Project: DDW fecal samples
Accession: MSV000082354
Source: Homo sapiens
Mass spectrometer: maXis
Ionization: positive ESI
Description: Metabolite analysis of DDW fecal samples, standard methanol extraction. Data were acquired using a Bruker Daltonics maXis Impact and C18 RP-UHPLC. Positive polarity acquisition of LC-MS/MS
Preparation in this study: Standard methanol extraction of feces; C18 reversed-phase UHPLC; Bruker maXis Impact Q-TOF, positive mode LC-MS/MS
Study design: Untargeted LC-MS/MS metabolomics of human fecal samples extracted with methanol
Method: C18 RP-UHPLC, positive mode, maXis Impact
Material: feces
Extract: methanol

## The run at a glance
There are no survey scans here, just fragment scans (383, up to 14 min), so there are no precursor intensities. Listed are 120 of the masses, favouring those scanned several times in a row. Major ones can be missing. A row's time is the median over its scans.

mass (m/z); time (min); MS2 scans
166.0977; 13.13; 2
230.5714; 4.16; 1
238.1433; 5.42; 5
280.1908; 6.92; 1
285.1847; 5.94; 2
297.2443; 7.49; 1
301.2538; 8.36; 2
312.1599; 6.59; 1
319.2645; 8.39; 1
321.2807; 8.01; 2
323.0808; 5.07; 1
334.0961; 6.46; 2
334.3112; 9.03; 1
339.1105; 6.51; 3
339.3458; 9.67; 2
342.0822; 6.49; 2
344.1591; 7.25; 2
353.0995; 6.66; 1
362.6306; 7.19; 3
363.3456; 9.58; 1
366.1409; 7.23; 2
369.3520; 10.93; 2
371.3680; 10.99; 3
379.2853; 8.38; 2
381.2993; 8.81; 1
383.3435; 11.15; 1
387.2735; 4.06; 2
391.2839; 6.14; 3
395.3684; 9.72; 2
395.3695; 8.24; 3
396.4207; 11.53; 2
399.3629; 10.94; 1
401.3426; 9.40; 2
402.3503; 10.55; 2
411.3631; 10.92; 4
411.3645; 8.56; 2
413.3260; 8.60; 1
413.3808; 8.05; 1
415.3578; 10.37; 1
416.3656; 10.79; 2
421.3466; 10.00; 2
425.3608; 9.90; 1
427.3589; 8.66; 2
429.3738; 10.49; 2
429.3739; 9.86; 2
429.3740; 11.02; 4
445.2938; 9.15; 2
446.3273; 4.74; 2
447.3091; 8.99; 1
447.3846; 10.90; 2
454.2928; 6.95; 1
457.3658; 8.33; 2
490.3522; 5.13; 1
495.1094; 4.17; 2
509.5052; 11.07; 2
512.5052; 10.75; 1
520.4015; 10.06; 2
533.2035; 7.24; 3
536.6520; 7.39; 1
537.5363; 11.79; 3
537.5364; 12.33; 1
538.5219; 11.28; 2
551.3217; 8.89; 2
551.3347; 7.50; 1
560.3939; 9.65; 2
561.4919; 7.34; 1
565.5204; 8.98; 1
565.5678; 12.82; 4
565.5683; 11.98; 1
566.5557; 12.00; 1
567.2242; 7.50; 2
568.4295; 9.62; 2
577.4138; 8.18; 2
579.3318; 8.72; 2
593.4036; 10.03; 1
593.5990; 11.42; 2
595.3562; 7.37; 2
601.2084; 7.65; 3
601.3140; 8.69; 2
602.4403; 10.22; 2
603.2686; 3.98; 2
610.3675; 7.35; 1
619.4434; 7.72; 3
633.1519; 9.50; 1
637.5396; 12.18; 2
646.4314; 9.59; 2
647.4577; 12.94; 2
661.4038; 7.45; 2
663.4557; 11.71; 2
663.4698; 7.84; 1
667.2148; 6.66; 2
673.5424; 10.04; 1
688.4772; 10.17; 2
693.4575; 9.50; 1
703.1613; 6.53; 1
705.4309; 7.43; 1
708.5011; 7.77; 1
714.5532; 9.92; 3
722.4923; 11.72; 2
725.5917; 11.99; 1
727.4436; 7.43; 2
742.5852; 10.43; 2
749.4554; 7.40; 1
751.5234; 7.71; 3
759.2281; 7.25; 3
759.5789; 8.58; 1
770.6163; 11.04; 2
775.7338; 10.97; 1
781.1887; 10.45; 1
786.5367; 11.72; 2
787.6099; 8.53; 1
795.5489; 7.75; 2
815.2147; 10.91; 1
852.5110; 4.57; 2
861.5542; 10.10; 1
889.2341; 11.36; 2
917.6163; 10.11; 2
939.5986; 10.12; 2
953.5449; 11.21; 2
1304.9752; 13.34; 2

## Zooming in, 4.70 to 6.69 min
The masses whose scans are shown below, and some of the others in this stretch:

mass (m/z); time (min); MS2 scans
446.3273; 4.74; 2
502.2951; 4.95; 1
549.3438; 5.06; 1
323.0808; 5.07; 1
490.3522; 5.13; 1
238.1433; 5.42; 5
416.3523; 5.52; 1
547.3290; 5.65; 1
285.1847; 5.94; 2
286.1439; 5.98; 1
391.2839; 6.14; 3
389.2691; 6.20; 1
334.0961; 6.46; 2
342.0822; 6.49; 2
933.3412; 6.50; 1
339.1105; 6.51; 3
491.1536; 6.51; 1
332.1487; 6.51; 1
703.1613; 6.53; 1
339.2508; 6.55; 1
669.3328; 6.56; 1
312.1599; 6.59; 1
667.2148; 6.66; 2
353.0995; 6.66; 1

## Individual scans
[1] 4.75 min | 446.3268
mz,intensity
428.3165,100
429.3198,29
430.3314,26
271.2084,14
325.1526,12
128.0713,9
Ion formula C27H44NO4+; adduct and structure open. (p = 0.99).
Peak formulas, by exact mass:
128.0713 C6H10NO2+
271.2084 C19H27O+
428.3165 C27H42NO3+

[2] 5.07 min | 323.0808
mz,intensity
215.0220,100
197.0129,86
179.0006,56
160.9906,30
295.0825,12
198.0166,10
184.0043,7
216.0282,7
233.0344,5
Reads as metal adduct ion. (p = 0.58)

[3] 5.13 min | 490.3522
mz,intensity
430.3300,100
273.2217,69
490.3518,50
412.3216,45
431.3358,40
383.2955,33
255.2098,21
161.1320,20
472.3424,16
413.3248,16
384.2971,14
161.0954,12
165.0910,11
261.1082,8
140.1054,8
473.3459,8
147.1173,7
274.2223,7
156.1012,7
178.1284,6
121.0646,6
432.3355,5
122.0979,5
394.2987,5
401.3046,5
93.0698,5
Likely formula C29H47NO5 ([M+H]+, ion C29H48NO5+). (p = 0.93). Likely class: Steroids and steroid derivatives.
Ranked candidates for C29H47NO5 [M+H]+:
CC(=O)OC1CC(CO)CNC12OC1CC3C4CCC5CC(O)CCC5(C)C4CCC3(C)C1C2C (in silico): 0.15
CC(=O)OC1CCC2(C)C(CCC3C2CCC2(C)C3CC3OC4(NCC(CO)CC4O)C(C)C32)C1 (in silico): 0.03
something else: 0.82
Peak formulas, by exact mass:
93.0698 C7H9+
121.0646 C8H9O+
122.0979 C8H12N+
140.1054 C8H14NO+
147.1173 C11H15+
156.1012 C8H14NO2+
161.0954 C11H13O+
161.1320 C12H17+
165.0910 C10H13O2+
255.2098 C19H27+
273.2217 C19H29O+
383.2955 C26H39O2+
394.2987 C23H40NO4+
401.3046 C26H41O3+
412.3216 C27H42NO2+
430.3300 C27H44NO3+
472.3424 C29H46NO4+
490.3518 C29H48NO5+ (precursor)

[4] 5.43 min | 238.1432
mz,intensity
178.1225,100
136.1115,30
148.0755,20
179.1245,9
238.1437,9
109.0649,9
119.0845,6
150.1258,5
Likely formula C13H19NO3 ([M+H]+, ion C13H20NO3+). (p = 0.85).
Peak formulas, by exact mass:
109.0649 C7H9O+
119.0845 C9H11+
136.1115 C9H14N+
148.0755 C9H10NO+
150.1258 C10H16N+
178.1225 C11H16NO+
238.1437 C13H20NO3+ (precursor)

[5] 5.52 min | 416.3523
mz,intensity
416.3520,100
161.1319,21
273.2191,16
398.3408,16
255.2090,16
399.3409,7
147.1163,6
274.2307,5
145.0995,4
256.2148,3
C27H45NO2, [M+H]+: Tomatidine or an isomer (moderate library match). CC1CCC2(NC1)OC1CC3C4CCC5CC(O)CCC5(C)C4CCC3(C)C1C2C.
Peak formulas, by exact mass:
161.1319 C12H17+
255.2090 C19H27+
273.2191 C19H29O+
398.3408 C27H44NO+
416.3520 C27H46NO2+ (precursor)

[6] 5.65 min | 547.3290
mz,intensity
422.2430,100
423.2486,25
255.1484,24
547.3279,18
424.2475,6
Likely formula C32H42N4O4 ([M+H]+, ion C32H43N4O4+). (p = 0.80). Likely class: Tetrapyrroles and derivatives.
Peak formulas, by exact mass:
255.1484 C16H19N2O+
547.3279 C32H43N4O4+ (precursor)

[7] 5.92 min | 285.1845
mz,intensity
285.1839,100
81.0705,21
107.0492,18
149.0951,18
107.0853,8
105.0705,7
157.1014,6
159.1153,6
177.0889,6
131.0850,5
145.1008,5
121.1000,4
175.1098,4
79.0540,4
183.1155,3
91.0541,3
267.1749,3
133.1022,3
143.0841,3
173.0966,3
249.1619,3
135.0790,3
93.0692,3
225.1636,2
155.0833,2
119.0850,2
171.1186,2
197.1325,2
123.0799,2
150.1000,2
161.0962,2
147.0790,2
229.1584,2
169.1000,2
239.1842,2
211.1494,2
Ion formula C19H25O2+; adduct and structure open. (p = 0.99).
Peak formulas, by exact mass:
79.0540 C6H7+
81.0705 C6H9+
91.0541 C7H7+
93.0692 C7H9+
105.0705 C8H9+
107.0492 C7H7O+
107.0853 C8H11+
119.0850 C9H11+
121.1000 C9H13+
123.0799 C8H11O+
131.0850 C10H11+
133.1022 C10H13+
135.0790 C9H11O+
143.0841 C11H11+
145.1008 C11H13+
147.0790 C10H11O+
149.0951 C10H13O+
157.1014 C12H13+
159.1153 C12H15+
161.0962 C11H13O+
169.1000 C13H13+
171.1186 C13H15+
173.0966 C12H13O+
175.1098 C12H15O+
177.0889 C11H13O2+
183.1155 C14H15+
197.1325 C15H17+
211.1494 C16H19+
225.1636 C17H21+
229.1584 C16H21O+
249.1619 C19H21+
267.1749 C19H23O+
285.1839 C19H25O2+ (precursor)

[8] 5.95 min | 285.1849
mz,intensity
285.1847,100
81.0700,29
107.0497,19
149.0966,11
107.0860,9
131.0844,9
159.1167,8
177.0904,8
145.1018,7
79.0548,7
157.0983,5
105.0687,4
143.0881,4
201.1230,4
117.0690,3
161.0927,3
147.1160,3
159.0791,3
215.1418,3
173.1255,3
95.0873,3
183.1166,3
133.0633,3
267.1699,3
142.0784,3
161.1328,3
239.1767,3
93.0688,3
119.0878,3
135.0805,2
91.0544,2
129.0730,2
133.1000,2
Formula C19H24O2, ion [M+H]+. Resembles Arimistane (CC12CCC3C(C(=O)C=C4C=CCCC43C)C1CCC2=O) but not peak for peak; possibly an isomer.
Peak formulas, by exact mass:
79.0548 C6H7+
81.0700 C6H9+
93.0688 C7H9+
95.0873 C7H11+
105.0687 C8H9+
107.0497 C7H7O+
131.0844 C10H11+
133.1000 C10H13+
145.1018 C11H13+
149.0966 C10H13O+
159.1167 C12H15+
177.0904 C11H13O2+
285.1847 C19H25O2+ (precursor)

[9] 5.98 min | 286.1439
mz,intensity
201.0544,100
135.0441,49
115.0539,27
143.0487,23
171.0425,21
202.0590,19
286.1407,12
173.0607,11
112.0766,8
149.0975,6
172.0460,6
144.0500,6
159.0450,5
Level 2: Piperine | C17H19NO3 | [M+H]+ | C(=CC=Cc1ccc2c(c1)OCO2)C(=O)N1CCCCC1. Class: Alkaloids and derivatives.
Peak formulas, by exact mass:
112.0766 C6H10NO+
115.0539 C9H7+
135.0441 C8H7O2+
143.0487 C10H7O+
159.0450 C10H7O2+
171.0425 C11H7O2+
173.0607 C11H9O2+
201.0544 C12H9O3+
286.1407 C17H20NO3+ (precursor)

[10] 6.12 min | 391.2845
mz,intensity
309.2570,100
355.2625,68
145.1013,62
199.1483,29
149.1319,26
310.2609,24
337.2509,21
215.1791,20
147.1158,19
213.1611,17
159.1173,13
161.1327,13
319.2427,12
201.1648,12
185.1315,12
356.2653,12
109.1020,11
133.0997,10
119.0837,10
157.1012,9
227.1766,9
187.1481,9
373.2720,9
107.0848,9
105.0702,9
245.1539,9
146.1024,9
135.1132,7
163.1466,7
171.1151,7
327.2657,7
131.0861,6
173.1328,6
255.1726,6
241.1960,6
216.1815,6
Putatively 12-Ketolithocholic acid (C24H38O4, [M+H]+): CC(CCC(=O)O)C1CCC2C3CCC4CC(O)CCC4(C)C3CC(=O)C12C. Class: Lipids and lipid-like molecules > Steroids and steroid derivatives.
Peak formulas, by exact mass:
105.0702 C8H9+
107.0848 C8H11+
109.1020 C8H13+
119.0837 C9H11+
131.0861 C10H11+
133.0997 C10H13+
145.1013 C11H13+
147.1158 C11H15+
149.1319 C11H17+
157.1012 C12H13+
159.1173 C12H15+
161.1327 C12H17+
163.1466 C12H19+
171.1151 C13H15+
173.1328 C13H17+
185.1315 C14H17+
187.1481 C14H19+
199.1483 C15H19+
201.1648 C15H21+
213.1611 C16H21+
215.1791 C16H23+
227.1766 C17H23+
241.1960 C18H25+
245.1539 C16H21O2+
309.2570 C23H33+
319.2427 C24H31+
327.2657 C23H35O+
337.2509 C24H33O+
355.2625 C24H35O2+
373.2720 C24H37O3+

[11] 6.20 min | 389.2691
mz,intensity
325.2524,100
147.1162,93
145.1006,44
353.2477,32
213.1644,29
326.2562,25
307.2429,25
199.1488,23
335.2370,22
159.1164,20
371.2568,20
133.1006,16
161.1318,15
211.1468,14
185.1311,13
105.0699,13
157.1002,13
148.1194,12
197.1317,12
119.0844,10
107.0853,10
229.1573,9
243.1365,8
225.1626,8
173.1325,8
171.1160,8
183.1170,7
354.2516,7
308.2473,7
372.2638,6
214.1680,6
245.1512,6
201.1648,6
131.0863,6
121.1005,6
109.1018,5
Ion formula C24H37O4+; adduct and structure open. (p = 1.00). Likely class: Steroids and steroid derivatives.
Peak formulas, by exact mass:
105.0699 C8H9+
107.0853 C8H11+
109.1018 C8H13+
119.0844 C9H11+
121.1005 C9H13+
131.0863 C10H11+
133.1006 C10H13+
145.1006 C11H13+
147.1162 C11H15+
157.1002 C12H13+
159.1164 C12H15+
161.1318 C12H17+
171.1160 C13H15+
173.1325 C13H17+
183.1170 C14H15+
185.1311 C14H17+
197.1317 C15H17+
199.1488 C15H19+
201.1648 C15H21+
211.1468 C16H19+
213.1644 C16H21+
225.1626 C17H21+
229.1573 C16H21O+
243.1365 C16H19O2+
245.1512 C16H21O2+
307.2429 C23H31+
325.2524 C23H33O+
335.2370 C24H31O+
353.2477 C24H33O2+
371.2568 C24H35O3+

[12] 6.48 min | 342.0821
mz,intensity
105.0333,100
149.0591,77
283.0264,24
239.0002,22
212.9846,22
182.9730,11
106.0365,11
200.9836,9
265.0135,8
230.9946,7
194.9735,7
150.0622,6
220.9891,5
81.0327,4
Likely calcium adduct ion: CaC17H19N2OCl+. (p = 0.55)

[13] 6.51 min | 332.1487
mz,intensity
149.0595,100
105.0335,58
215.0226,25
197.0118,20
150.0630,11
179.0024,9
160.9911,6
Ion formula C18H22NO5+; adduct and structure open. (p = 1.00). Likely class: Benzene and substituted derivatives.
Peak formulas, by exact mass:
105.0335 C7H5O+
149.0595 C9H9O2+

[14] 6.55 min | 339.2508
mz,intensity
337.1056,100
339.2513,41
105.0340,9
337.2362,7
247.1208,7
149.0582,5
Tentative composition C18H36NaO4+. Another ion of the same compound would help confirm this. Much of the strong signal is not assigned to this ion.

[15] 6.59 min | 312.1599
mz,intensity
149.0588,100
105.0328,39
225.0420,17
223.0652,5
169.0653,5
Ion formula C19H22NO3+; adduct and structure open. (p = 0.96).
Peak formulas, by exact mass:
105.0328 C7H5O+
149.0588 C9H9O2+
169.0653 C12H9O+

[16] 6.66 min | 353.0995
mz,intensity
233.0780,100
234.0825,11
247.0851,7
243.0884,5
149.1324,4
Tentative composition C18H18NaO6+. This scan alone may not settle the call. (p = 0.73).
Peak formulas, by exact mass:
243.0884 C11H15O6+

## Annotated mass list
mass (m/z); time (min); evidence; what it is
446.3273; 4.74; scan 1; C27H44NO4+
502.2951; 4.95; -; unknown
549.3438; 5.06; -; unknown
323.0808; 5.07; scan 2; probably a metal adduct ion
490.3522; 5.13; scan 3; probably C29H47NO5 [M+H]+
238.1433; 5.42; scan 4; probably C13H19NO3 [M+H]+
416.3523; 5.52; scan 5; tentatively Tomatidine or an isomer, C27H45NO2 [M+H]+
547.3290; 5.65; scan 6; probably C32H42N4O4 [M+H]+
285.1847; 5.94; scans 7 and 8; tentatively Arimistane or an isomer, C19H24O2 [M+H]+
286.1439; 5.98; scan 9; putatively Piperine, C17H19NO3 [M+H]+
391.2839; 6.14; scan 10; putatively 12-Ketolithocholic acid, C24H38O4 [M+H]+
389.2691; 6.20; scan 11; C24H37O4+
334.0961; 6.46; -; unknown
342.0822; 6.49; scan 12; probably a calcium adduct ion
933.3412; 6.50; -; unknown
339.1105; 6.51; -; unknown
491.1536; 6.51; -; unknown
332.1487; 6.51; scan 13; C18H22NO5+
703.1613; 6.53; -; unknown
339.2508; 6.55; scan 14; tentatively C18H36NaO4+ (the spectrum may be mixed)
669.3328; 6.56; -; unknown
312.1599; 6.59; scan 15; C19H22NO3+
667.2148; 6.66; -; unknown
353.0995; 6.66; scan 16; tentatively C18H18NaO6+